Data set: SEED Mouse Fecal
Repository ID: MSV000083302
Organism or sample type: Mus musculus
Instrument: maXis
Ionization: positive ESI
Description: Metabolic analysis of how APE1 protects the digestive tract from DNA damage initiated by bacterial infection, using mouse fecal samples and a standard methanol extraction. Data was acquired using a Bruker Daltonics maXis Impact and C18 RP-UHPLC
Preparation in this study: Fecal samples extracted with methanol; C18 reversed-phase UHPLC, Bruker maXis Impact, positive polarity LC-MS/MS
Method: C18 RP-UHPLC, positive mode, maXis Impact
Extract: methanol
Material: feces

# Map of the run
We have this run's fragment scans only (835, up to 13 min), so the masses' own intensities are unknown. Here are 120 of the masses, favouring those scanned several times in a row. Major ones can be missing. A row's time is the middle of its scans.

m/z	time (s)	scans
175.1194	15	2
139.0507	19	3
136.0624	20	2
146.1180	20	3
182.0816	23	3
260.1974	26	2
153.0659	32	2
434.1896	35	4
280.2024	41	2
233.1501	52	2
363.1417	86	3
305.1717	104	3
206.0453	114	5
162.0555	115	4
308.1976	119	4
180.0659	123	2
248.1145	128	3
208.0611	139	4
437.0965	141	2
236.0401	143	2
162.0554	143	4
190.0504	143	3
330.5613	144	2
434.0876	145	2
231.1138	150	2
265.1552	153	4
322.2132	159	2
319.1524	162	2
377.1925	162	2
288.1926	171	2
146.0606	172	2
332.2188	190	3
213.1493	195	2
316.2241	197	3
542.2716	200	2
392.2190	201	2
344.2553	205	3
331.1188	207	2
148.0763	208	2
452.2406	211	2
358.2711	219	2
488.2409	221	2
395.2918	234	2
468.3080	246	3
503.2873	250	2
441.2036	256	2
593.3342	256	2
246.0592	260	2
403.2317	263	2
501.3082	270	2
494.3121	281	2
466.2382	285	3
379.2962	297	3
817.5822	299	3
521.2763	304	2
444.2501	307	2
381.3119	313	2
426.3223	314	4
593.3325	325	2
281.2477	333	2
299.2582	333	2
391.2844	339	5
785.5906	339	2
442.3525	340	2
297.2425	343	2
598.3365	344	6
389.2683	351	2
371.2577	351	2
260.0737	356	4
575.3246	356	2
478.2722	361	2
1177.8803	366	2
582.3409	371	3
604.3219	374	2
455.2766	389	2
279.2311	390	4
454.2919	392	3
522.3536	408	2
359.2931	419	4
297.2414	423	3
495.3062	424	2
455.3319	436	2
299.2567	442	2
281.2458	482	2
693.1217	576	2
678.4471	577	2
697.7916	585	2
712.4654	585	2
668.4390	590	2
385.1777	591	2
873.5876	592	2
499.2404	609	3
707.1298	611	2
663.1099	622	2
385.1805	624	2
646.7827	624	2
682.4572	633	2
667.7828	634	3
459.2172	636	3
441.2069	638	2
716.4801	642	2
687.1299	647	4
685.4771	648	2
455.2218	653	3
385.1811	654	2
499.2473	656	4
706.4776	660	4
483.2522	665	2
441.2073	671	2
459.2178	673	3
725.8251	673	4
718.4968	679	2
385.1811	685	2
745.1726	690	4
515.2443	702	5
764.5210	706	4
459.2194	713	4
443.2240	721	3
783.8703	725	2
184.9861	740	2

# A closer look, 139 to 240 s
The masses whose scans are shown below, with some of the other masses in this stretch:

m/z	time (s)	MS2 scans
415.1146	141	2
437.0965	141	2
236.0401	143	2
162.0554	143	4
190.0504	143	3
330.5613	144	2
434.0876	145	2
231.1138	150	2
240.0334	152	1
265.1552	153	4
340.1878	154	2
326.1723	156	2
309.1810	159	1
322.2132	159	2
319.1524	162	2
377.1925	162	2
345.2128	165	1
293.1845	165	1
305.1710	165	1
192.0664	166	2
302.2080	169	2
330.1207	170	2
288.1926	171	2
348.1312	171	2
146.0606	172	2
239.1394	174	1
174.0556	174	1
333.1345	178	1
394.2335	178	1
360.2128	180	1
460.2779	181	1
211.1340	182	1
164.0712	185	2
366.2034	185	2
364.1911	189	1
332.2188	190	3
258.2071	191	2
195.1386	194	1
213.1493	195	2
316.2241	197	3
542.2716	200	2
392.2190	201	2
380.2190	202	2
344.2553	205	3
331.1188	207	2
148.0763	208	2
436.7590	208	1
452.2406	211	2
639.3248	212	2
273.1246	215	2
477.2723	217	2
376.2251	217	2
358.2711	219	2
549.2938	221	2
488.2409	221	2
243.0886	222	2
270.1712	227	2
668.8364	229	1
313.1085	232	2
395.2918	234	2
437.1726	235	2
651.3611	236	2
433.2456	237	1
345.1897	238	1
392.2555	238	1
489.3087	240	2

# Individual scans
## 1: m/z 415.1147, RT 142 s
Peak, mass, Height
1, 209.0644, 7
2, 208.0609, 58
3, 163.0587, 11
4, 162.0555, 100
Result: Composition C20H19N2O8+; not identified further.
Peak assignments: 162.0555 C9H8NO2+; 208.0609 C10H10NO4+

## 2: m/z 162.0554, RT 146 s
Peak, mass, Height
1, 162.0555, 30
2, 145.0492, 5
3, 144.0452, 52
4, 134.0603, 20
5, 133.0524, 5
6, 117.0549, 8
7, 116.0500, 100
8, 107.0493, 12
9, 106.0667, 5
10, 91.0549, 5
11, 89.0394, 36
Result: Composition C9H8NO2+; not identified further.
Peak assignments: 89.0394 C7H5+ (loss of C2H3NO2); 91.0549 C7H7+ (loss of C2HNO2); 106.0667 C7H8N+ (loss of C2O2); 107.0493 C7H7O+ (loss of C2HNO); 116.0500 C8H6N+ (loss of CH2O2); 134.0603 C8H8NO+ (loss of CO); 144.0452 C9H6NO+ (loss of H2O); 162.0555 C9H8NO2+ (precursor)

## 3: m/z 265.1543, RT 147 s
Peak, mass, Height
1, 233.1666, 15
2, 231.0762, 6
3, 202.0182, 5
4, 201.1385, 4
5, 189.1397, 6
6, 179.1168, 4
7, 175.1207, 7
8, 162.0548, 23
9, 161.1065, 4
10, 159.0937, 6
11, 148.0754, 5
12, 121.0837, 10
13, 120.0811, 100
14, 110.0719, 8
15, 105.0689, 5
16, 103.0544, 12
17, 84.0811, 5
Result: C14H21N2O3+; most likely C14H20N2O3 as [M+H]+. No structure assigned.
Peak assignments: 84.0811 C5H10N+; 103.0544 C8H7+; 105.0689 C8H9+; 120.0811 C8H10N+; 148.0754 C9H10NO+; 159.0937 C10H11N2+; 161.1065 C10H13N2+; 162.0548 C9H8NO2+; 179.1168 C10H15N2O+ (loss of C4H6O2); 189.1397 C12H17N2+ (loss of C2H4O3); 201.1385 C13H17N2+ (loss of CH2O2 + H2O)
Structure candidates for C14H20N2O3 [M+H]+, most likely first: 40% Phenylalanylvaline, CC(C)C(NC(=O)C(N)Cc1ccccc1)C(=O)O; 60% not listed

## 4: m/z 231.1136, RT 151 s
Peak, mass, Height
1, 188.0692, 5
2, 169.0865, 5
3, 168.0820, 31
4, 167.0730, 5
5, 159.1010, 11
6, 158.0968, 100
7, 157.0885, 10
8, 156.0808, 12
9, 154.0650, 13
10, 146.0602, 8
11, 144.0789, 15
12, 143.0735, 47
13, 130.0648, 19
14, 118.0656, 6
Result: Putatively Tetrahydroharman-3-carboxylic acid (C13H14N2O2, [M+H]+): CC1NC(C(=O)O)Cc2c1[nH]c1ccccc21 No standard was run, so an isomer is possible.
Peak assignments: 118.0656 C8H8N+; 130.0648 C9H8N+ indolylmethyl (quinolinium); 146.0602 C9H8NO+ (loss of C4H7NO); 154.0650 C11H8N+ (loss of C2H7NO2); 156.0808 C11H10N+ (loss of C2H5NO2); 158.0968 C11H12N+ (loss of C2H3NO2); 168.0820 C12H10N+ (loss of CH5NO2); 188.0692 C11H10NO2+ (loss of C2H5N)

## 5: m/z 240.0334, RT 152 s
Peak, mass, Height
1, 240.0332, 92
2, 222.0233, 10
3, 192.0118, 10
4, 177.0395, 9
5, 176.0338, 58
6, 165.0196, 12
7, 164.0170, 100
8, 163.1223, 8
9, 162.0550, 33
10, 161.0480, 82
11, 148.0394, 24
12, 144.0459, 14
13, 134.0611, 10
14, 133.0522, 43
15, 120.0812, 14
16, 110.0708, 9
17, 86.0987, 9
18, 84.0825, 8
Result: C10H10NO4S+; most likely C10H9NO4S as [M+H]+. No structure assigned.
Peak assignments: 120.0812 C8H10N+; 134.0611 C8H8NO+; 144.0459 C9H6NO+ (loss of CH4O3S); 148.0394 C8H6NO2+ (loss of C2H4O2S); 162.0550 C9H8NO2+ (loss of CH2O2S); 164.0170 C8H6NOS+ (loss of C2H4O3); 176.0338 C9H6NO3+ (loss of CH4OS); 192.0118 C9H6NO2S+ (loss of CH4O2); 222.0233 C10H8NO3S+ (loss of H2O); 240.0332 C10H10NO4S+ (precursor)
Structure candidates for C10H9NO4S [M+H]+, most likely first: 46% 4-hydroxy-3-methylsulfonyl-1H-quinolin-2-one, CS(=O)(=O)c1c(O)c2ccccc2[nH]c1=O; 54% not listed

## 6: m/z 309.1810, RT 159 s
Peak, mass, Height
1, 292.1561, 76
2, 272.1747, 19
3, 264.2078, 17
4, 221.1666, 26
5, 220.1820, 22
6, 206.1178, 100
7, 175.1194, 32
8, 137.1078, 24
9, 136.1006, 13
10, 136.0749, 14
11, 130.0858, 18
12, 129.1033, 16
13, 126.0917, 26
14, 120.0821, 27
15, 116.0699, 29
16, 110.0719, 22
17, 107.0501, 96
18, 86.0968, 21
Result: Composition C16H25N2O4+; not identified further.
Peak assignments: 86.0968 C5H12N+; 107.0501 C7H7O+; 116.0699 C5H10NO2+; 120.0821 C8H10N+; 126.0917 C7H12NO+; 129.1033 C6H13N2O+; 130.0858 C6H12NO2+; 136.0749 C8H10NO+; 137.1078 C8H13N2+; 206.1178 C12H16NO2+; 221.1666 C13H21N2O+ (loss of C3H4O3); 292.1561 C16H22NO4+ (loss of NH3)
Structure candidates for C16H24N2O4 [M+H]+, most likely first: 15% NCCCN(CCCC(=O)O)C(=O)CCc1ccc(O)cc1 (in silico); 85% not listed

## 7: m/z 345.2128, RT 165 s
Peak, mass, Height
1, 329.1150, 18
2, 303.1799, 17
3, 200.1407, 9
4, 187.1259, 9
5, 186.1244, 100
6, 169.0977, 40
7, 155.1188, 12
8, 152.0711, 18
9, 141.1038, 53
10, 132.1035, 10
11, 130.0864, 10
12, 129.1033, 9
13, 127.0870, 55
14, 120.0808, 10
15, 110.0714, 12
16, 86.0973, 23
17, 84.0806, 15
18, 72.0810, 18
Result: C15H29N4O5+; most likely C15H28N4O5 as [M+H]+. No structure assigned.
Peak assignments: 72.0810 C4H10N+; 84.0806 C5H10N+; 86.0973 C5H12N+; 110.0714 C5H8N3+; 120.0808 C8H10N+; 127.0870 C6H11N2O+; 129.1033 C6H13N2O+; 130.0864 C6H12NO2+; 132.1035 C6H14NO2+; 141.1038 C7H13N2O+; 152.0711 C8H10NO2+; 155.1188 C8H15N2O+; 169.0977 C8H13N2O2+; 186.1244 C8H16N3O2+; 200.1407 C9H18N3O2+
Structure candidates for C15H28N4O5 [M+H]+, most likely first: 19% Asn-Val-Leu, CC(C)CC(NC(=O)C(NC(=O)C(N)CC(N)=O)C(C)C)C(=O)O; 5% Asn-Val-Ile, CCC(C)C(NC(=O)C(NC(=O)C(N)CC(N)=O)C(C)C)C(=O)O; 76% not listed

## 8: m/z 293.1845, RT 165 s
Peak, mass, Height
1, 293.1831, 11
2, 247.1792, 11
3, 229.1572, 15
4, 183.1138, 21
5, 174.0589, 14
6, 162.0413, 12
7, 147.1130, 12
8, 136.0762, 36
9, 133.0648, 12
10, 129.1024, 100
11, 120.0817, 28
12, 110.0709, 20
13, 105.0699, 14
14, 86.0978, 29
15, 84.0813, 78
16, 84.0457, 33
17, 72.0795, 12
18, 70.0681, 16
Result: Mass differences fit CH2O2 to 247.1792. Ranked ion formulas (unconfirmed): C16H25N2O3+, score 0.71. The first would be C16H24N2O3 as [M+H]+. Under C16H25N2O3+: assigned product ions: 247.1792 C15H23N2O+, 183.1138 C9H15N2O2+, 147.1130 C6H15N2O2+, 136.0762 C8H10NO+, 133.0648 C9H9O+, 129.1024 C6H13N2O+, 120.0817 C8H10N+, 105.0699 C8H9+, 86.0978 C5H12N+, 84.0813 C5H10N+, 84.0457 C4H6NO+, 72.0795 C4H10N+. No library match.

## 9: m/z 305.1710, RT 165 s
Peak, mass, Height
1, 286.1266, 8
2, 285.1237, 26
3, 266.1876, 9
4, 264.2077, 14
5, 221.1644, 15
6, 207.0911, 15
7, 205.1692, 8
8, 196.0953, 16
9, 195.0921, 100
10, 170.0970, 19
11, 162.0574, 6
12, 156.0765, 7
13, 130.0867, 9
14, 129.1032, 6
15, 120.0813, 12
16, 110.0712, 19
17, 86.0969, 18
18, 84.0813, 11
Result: By mass alone: 86.0969 C5H12N+, 84.0813 C5H10N+. Commonly read as 86.0969 (leucine or isoleucine immonium), though other structures fit. No formula scored well. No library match.

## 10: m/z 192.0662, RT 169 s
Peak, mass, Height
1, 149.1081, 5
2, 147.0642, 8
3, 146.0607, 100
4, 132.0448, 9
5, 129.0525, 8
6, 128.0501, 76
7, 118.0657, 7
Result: C10H9NO3, seen as [M+H]+. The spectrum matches (2-oxo-2,3-dihydro-1H-indol-3-yl)acetic acid, O=C(O)CC1C(=O)Nc2ccccc21 (MSI level 2). Alternative with the same formula: 2-oxo-1,2,3,4-tetrahydroquinoline-4-carboxylic acid (O=C1CC(C(=O)O)c2ccccc2N1). Belongs to Indoles and derivatives.
Peak assignments: 118.0657 C8H8N+ (loss of C2H2O3); 128.0501 C9H6N+ (loss of CH2O2 + H2O); 132.0448 C8H6NO+ (loss of C2H4O2); 146.0607 C9H8NO+ (loss of CH2O2)

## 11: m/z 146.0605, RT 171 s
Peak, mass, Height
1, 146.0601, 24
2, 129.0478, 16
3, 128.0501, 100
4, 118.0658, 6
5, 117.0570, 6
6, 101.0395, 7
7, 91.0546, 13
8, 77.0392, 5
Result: Composition C9H8NO+; not identified further. Class: Isoquinolines and derivatives. May be an in-source fragment.
Peak assignments: 77.0392 C6H5+ (loss of C3H3NO); 91.0546 C7H7+ (loss of C2HNO); 101.0395 C8H5+ (loss of CH3NO); 118.0658 C8H8N+ (loss of CO); 128.0501 C9H6N+ (loss of H2O); 146.0601 C9H8NO+ (precursor)

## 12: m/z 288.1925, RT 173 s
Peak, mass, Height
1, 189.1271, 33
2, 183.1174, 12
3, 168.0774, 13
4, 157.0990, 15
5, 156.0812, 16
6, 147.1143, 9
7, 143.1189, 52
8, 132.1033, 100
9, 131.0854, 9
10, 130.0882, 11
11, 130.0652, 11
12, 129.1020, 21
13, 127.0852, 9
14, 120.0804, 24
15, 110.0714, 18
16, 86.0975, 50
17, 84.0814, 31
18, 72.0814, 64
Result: C13H26N3O4+; most likely C13H25N3O4 as [M+H]+. No structure assigned.
Peak assignments: 72.0814 C4H10N+; 84.0814 C5H10N+; 86.0975 C5H12N+; 110.0714 C5H8N3+; 120.0804 C8H10N+; 127.0852 C6H11N2O+; 129.1020 C6H13N2O+; 130.0652 C9H8N+; 130.0882 C6H12NO2+; 131.0854 C10H11+; 132.1033 C6H14NO2+; 143.1189 C7H15N2O+; 147.1143 C6H15N2O2+; 156.0812 C11H10N+; 157.0990 C7H13N2O2+
Structure candidates for C13H25N3O4 [M+H]+, most likely first: 8% Val-Gly-Ile, CCC(C)C(NC(=O)CNC(=O)C(N)C(C)C)C(=O)O; 5% Val-Gly-Leu, CC(C)CC(NC(=O)CNC(=O)C(N)C(C)C)C(=O)O; 87% not listed

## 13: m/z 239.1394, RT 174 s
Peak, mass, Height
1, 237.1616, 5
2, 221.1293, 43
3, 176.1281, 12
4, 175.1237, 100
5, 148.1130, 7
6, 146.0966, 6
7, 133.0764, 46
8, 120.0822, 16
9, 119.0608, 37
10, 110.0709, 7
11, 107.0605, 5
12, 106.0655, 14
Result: C12H19N2O3+; most likely C12H18N2O3 as [M+H]+. No structure assigned. Class: Carboxylic acids and derivatives.
Peak assignments: 106.0655 C7H8N+; 107.0605 C6H7N2+; 119.0608 C7H7N2+; 120.0822 C8H10N+; 133.0764 C8H9N2+; 146.0966 C10H12N+ (loss of C2H7NO3); 148.1130 C10H14N+ (loss of C2H5NO3); 175.1237 C11H15N2+ (loss of CH2O2 + H2O); 221.1293 C12H17N2O2+ (loss of H2O)

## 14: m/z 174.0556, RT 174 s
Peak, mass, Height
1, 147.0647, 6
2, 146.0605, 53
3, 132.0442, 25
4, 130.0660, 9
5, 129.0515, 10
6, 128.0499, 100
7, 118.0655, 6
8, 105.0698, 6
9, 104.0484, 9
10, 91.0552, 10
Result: Composition C10H8NO2+; not identified further. Class: Indoles and derivatives.
Peak assignments: 91.0552 C7H7+ (loss of C3HNO2); 104.0484 C7H6N+ (loss of C3H2O2); 118.0655 C8H8N+ (loss of C2O2); 128.0499 C9H6N+ (loss of CH2O2); 130.0660 C9H8N+ (loss of CO2); 132.0442 C8H6NO+ (loss of C2H2O); 146.0605 C9H8NO+ (loss of CO)

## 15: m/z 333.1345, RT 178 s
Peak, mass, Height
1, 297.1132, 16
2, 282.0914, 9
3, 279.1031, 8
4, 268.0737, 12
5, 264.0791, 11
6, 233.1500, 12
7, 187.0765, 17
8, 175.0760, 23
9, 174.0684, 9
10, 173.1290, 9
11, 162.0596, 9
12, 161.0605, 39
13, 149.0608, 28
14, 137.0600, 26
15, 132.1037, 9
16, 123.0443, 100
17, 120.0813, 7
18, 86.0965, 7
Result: C18H21O6+; most likely C18H20O6 as [M+H]+. No structure assigned.
Peak assignments: 123.0443 C7H7O2+; 137.0600 C8H9O2+; 149.0608 C9H9O2+; 161.0605 C10H9O2+; 175.0760 C11H11O2+; 187.0765 C12H11O2+; 279.1031 C18H15O3+ (loss of 3 H2O); 297.1132 C18H17O4+ (loss of 2 H2O)

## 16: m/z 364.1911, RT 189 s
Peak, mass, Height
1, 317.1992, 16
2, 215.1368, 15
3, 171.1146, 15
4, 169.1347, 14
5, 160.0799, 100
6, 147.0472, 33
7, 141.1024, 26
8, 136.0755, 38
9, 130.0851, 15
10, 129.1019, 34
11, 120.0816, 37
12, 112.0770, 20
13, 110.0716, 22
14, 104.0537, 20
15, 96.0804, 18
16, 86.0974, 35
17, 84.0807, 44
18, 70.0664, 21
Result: By mass alone: 86.0974 C5H12N+, 84.0807 C5H10N+, 70.0664 C4H8N+. Commonly read as 86.0974 (leucine or isoleucine immonium), 84.0807 (lysine or pipecolate immonium), 70.0664 (proline immonium), though other structures fit. Ranked ion formulas (unconfirmed): C15H30N3O5S+, score 0.13. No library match.

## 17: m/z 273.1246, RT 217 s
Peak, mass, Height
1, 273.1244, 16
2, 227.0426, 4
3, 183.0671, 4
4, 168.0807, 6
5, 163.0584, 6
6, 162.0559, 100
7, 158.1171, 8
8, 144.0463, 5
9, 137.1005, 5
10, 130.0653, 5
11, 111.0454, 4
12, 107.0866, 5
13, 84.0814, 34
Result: By mass alone: 107.0866 C8H11+, 84.0814 C5H10N+. Commonly read as 84.0814 (lysine or pipecolate immonium), though other structures fit. Ranked ion formulas (unconfirmed): C15H17N2O3+, score 0.35. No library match.

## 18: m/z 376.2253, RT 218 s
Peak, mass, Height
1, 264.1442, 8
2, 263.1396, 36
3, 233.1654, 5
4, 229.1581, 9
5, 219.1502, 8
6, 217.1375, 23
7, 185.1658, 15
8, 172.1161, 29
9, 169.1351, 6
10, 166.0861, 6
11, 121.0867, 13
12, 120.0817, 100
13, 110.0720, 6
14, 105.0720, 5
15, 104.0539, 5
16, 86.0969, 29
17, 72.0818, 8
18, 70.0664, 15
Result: C17H34N3O4S+; most likely C17H33N3O4S as [M+H]+. No structure assigned. A better scan would help confirm this.
Peak assignments: 70.0664 C4H8N+; 72.0818 C4H10N+; 86.0969 C5H12N+; 104.0539 C4H10NS+; 105.0720 C5H13S+; 110.0720 C5H8N3+; 120.0817 C8H10N+; 166.0861 C9H12NO2+; 169.1351 C9H17N2O+; 172.1161 C9H18NS+; 185.1658 C10H21N2O+; 217.1375 C10H21N2OS+; 229.1581 C16H21O+; 233.1654 C14H21N2O+

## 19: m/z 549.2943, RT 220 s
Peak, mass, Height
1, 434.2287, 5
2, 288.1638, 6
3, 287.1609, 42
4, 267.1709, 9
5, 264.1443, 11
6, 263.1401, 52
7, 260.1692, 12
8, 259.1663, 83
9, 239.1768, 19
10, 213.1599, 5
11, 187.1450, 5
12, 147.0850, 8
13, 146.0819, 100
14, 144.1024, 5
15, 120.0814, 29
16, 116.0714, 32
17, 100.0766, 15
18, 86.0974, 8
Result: By mass alone: 116.0714 C5H10NO2+, 86.0974 C5H12N+. No formula scored well. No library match.

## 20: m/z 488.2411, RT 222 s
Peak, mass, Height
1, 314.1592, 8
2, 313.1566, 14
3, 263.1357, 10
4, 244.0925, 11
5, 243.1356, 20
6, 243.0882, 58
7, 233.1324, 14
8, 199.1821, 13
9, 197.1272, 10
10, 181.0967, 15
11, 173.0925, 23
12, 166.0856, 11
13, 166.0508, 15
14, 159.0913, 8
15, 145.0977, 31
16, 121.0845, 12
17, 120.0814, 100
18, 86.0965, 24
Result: By mass alone: 86.0965 C5H12N+. Commonly read as 86.0965 (leucine or isoleucine immonium), though other structures fit. No formula scored well. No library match.

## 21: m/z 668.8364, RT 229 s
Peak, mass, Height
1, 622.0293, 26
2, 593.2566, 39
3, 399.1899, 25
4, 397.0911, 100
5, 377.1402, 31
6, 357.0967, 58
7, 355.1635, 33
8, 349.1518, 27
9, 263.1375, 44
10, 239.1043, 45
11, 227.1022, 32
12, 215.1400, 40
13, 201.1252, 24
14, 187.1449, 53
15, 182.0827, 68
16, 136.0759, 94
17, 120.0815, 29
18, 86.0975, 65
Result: By mass alone: 86.0975 C5H12N+. Commonly read as 86.0975 (leucine or isoleucine immonium), though other structures fit. No formula scored well. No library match.

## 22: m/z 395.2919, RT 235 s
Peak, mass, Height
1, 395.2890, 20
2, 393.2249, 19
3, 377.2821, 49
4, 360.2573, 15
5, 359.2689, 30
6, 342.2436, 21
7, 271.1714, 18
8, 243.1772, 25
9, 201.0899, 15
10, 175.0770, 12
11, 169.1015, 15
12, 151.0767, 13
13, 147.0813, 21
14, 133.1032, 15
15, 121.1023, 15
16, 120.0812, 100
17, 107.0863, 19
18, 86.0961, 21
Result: C22H39N2O4+; most likely C22H38N2O4 as [M+H]+. No structure assigned.
Peak assignments: 86.0961 C5H12N+; 107.0863 C8H11+; 120.0812 C8H10N+; 121.1023 C9H13+; 133.1032 C10H13+; 147.0813 C10H11O+; 151.0767 C9H11O2+; 169.1015 C13H13+; 175.0770 C11H11O2+; 201.0899 C13H13O2+; 342.2436 C22H32NO2+ (loss of 2 H2O + NH3); 359.2689 C22H35N2O2+ (loss of 2 H2O); 360.2573 C22H34NO3+ (loss of H2O + NH3); 377.2821 C22H37N2O3+ (loss of H2O); 395.2890 C22H39N2O4+ (precursor)
Structure candidates for C22H38N2O4 [M+H]+, most likely first: 10% CCCCCC(O)C=CC1C(O)CC(=O)C1CC=CCC(=O)NCCCCN (in silico); 90% not listed

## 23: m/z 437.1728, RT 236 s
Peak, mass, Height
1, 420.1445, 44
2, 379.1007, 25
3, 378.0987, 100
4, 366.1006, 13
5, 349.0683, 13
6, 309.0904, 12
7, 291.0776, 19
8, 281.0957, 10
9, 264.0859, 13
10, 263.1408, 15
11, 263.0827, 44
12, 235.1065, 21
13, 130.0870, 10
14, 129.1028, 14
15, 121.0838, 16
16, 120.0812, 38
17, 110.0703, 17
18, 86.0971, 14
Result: Mass differences fit NH3 to 420.1445, C3H9N to 378.0987. By mass alone: 86.0971 C5H12N+. Ranked ion formulas (unconfirmed): C16H29N4O8S+, score 0.14. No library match.

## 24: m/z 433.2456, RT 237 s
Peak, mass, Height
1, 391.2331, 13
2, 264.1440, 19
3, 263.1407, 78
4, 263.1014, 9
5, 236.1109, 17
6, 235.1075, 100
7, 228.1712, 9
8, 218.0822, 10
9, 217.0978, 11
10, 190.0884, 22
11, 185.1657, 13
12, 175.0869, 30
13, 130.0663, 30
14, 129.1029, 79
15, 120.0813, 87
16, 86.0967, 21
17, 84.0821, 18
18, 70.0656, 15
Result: Appears at about the same time as scan 22, and together they fit one molecule, C22H38N2O4, as [M+H]+ there and [M+K]+ here. Without that clue: Mass differences fit C2H2O to 391.2331. By mass alone: 86.0967 C5H12N+, 84.0821 C5H10N+, 70.0656 C4H8N+. Commonly read as 86.0967 (leucine or isoleucine immonium), 84.0821 (lysine or pipecolate immonium), though other structures fit. No formula scored well. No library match.

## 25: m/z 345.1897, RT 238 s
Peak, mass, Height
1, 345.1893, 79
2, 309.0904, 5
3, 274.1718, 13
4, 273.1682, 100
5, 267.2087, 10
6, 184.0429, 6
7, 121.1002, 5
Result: [M+Na]+ of C15H30O7; a weak lead is CCCCOCCOCCOCCOCCOCCC(=O)O or something close to it. A better scan would help confirm this.
Structure candidates for C15H30O7 [M+Na]+, most likely first: 33% CCCCOCCOCCOCCOCCOCCC(=O)O; 67% not listed

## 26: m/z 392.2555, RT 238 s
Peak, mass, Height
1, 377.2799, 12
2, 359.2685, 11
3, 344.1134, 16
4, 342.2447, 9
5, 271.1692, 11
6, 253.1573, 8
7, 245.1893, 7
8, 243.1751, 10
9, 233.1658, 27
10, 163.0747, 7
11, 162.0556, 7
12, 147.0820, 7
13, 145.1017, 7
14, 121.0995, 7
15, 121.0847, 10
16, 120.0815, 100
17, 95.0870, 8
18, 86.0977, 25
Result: C21H34N3O4+; most likely C21H33N3O4 as [M+H]+. No structure assigned.
Peak assignments: 86.0977 C5H12N+; 95.0870 C7H11+; 120.0815 C8H10N+; 121.0995 C9H13+; 145.1017 C11H13+; 147.0820 C10H11O+; 162.0556 C9H8NO2+; 163.0747 C10H11O2+; 233.1658 C14H21N2O+; 243.1751 C17H23O+; 271.1692 C18H23O2+
Structure candidates for C21H33N3O4 [M+H]+, most likely first: 15% Phe-Ile-Ile, CCC(C)C(NC(=O)C(NC(=O)C(N)Cc1ccccc1)C(C)CC)C(=O)O; 15% Phe-Ile-Leu, CCC(C)C(NC(=O)C(N)Cc1ccccc1)C(=O)NC(CC(C)C)C(=O)O; 8% Leu-Phe-Leu, CC(C)CC(N)C(=O)NC(Cc1ccccc1)C(=O)NC(CC(C)C)C(=O)O; 8% Phe-Leu-Leu, CC(C)CC(NC(=O)C(CC(C)C)NC(=O)C(N)Cc1ccccc1)C(=O)O; 8% Phe-Leu-Ile, CCC(C)C(NC(=O)C(CC(C)C)NC(=O)C(N)Cc1ccccc1)C(=O)O; 46% not listed

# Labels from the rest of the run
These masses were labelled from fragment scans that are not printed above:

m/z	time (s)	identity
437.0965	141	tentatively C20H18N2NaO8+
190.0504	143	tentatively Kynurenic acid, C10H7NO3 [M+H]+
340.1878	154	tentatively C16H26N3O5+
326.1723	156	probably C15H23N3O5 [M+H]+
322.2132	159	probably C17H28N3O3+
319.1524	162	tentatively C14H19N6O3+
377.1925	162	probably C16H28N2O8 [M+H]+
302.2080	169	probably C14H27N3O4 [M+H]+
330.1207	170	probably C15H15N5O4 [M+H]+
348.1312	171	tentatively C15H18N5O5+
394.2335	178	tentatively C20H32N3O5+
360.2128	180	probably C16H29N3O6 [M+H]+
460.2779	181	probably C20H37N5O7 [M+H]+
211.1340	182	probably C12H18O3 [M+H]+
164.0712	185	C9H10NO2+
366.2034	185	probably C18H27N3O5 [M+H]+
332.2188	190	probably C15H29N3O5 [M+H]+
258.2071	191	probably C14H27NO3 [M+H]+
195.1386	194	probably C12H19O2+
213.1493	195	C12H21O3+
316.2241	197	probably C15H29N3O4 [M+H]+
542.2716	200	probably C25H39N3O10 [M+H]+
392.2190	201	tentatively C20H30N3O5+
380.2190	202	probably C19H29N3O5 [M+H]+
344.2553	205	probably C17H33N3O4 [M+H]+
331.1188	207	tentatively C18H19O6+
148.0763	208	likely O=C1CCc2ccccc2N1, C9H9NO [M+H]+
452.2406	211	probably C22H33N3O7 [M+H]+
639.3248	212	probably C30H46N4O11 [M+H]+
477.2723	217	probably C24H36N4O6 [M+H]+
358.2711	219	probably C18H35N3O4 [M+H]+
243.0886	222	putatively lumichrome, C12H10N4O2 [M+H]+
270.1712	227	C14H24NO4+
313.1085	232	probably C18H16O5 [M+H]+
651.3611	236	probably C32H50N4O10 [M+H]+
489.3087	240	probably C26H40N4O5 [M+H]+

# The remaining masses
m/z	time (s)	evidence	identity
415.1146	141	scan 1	C20H19N2O8+
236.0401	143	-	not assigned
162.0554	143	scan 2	C9H8NO2+
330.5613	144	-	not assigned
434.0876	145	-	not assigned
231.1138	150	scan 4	putatively Tetrahydroharman-3-carboxylic acid, C13H14N2O2 [M+H]+
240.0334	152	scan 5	probably C10H9NO4S [M+H]+
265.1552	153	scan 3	probably C14H20N2O3 [M+H]+
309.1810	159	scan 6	C16H25N2O4+
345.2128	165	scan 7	probably C15H28N4O5 [M+H]+
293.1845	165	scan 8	not assigned
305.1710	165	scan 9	not assigned
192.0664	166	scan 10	putatively (2-oxo-2,3-dihydro-1H-indol-3-yl)acetic acid or an isomer, C10H9NO3 [M+H]+
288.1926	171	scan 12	probably C13H25N3O4 [M+H]+
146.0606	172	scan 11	C9H8NO+
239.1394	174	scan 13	probably C12H18N2O3 [M+H]+
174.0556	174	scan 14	C10H8NO2+
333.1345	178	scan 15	probably C18H20O6 [M+H]+
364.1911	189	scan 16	not assigned
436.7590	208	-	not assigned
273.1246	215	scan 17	not assigned
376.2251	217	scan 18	probably C17H33N3O4S [M+H]+
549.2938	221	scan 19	not assigned
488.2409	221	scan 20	not assigned
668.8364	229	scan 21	not assigned
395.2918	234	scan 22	probably C22H38N2O4 [M+H]+
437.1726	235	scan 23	not assigned
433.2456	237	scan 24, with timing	probably [M+K]+ of the molecule that gives 395.2918 (C22H38N2O4)
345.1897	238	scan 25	tentatively CCCCOCCOCCOCCOCCOCCC(=O)O or an isomer, C15H30O7 [M+Na]+, usually a lab contaminant
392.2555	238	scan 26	probably C21H33N3O4 [M+H]+

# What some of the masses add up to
- At 234 s, 2 masses probably come from one molecule, C22H38N2O4: 395.2918 [M+H]+ and 433.2456 [M+K]+.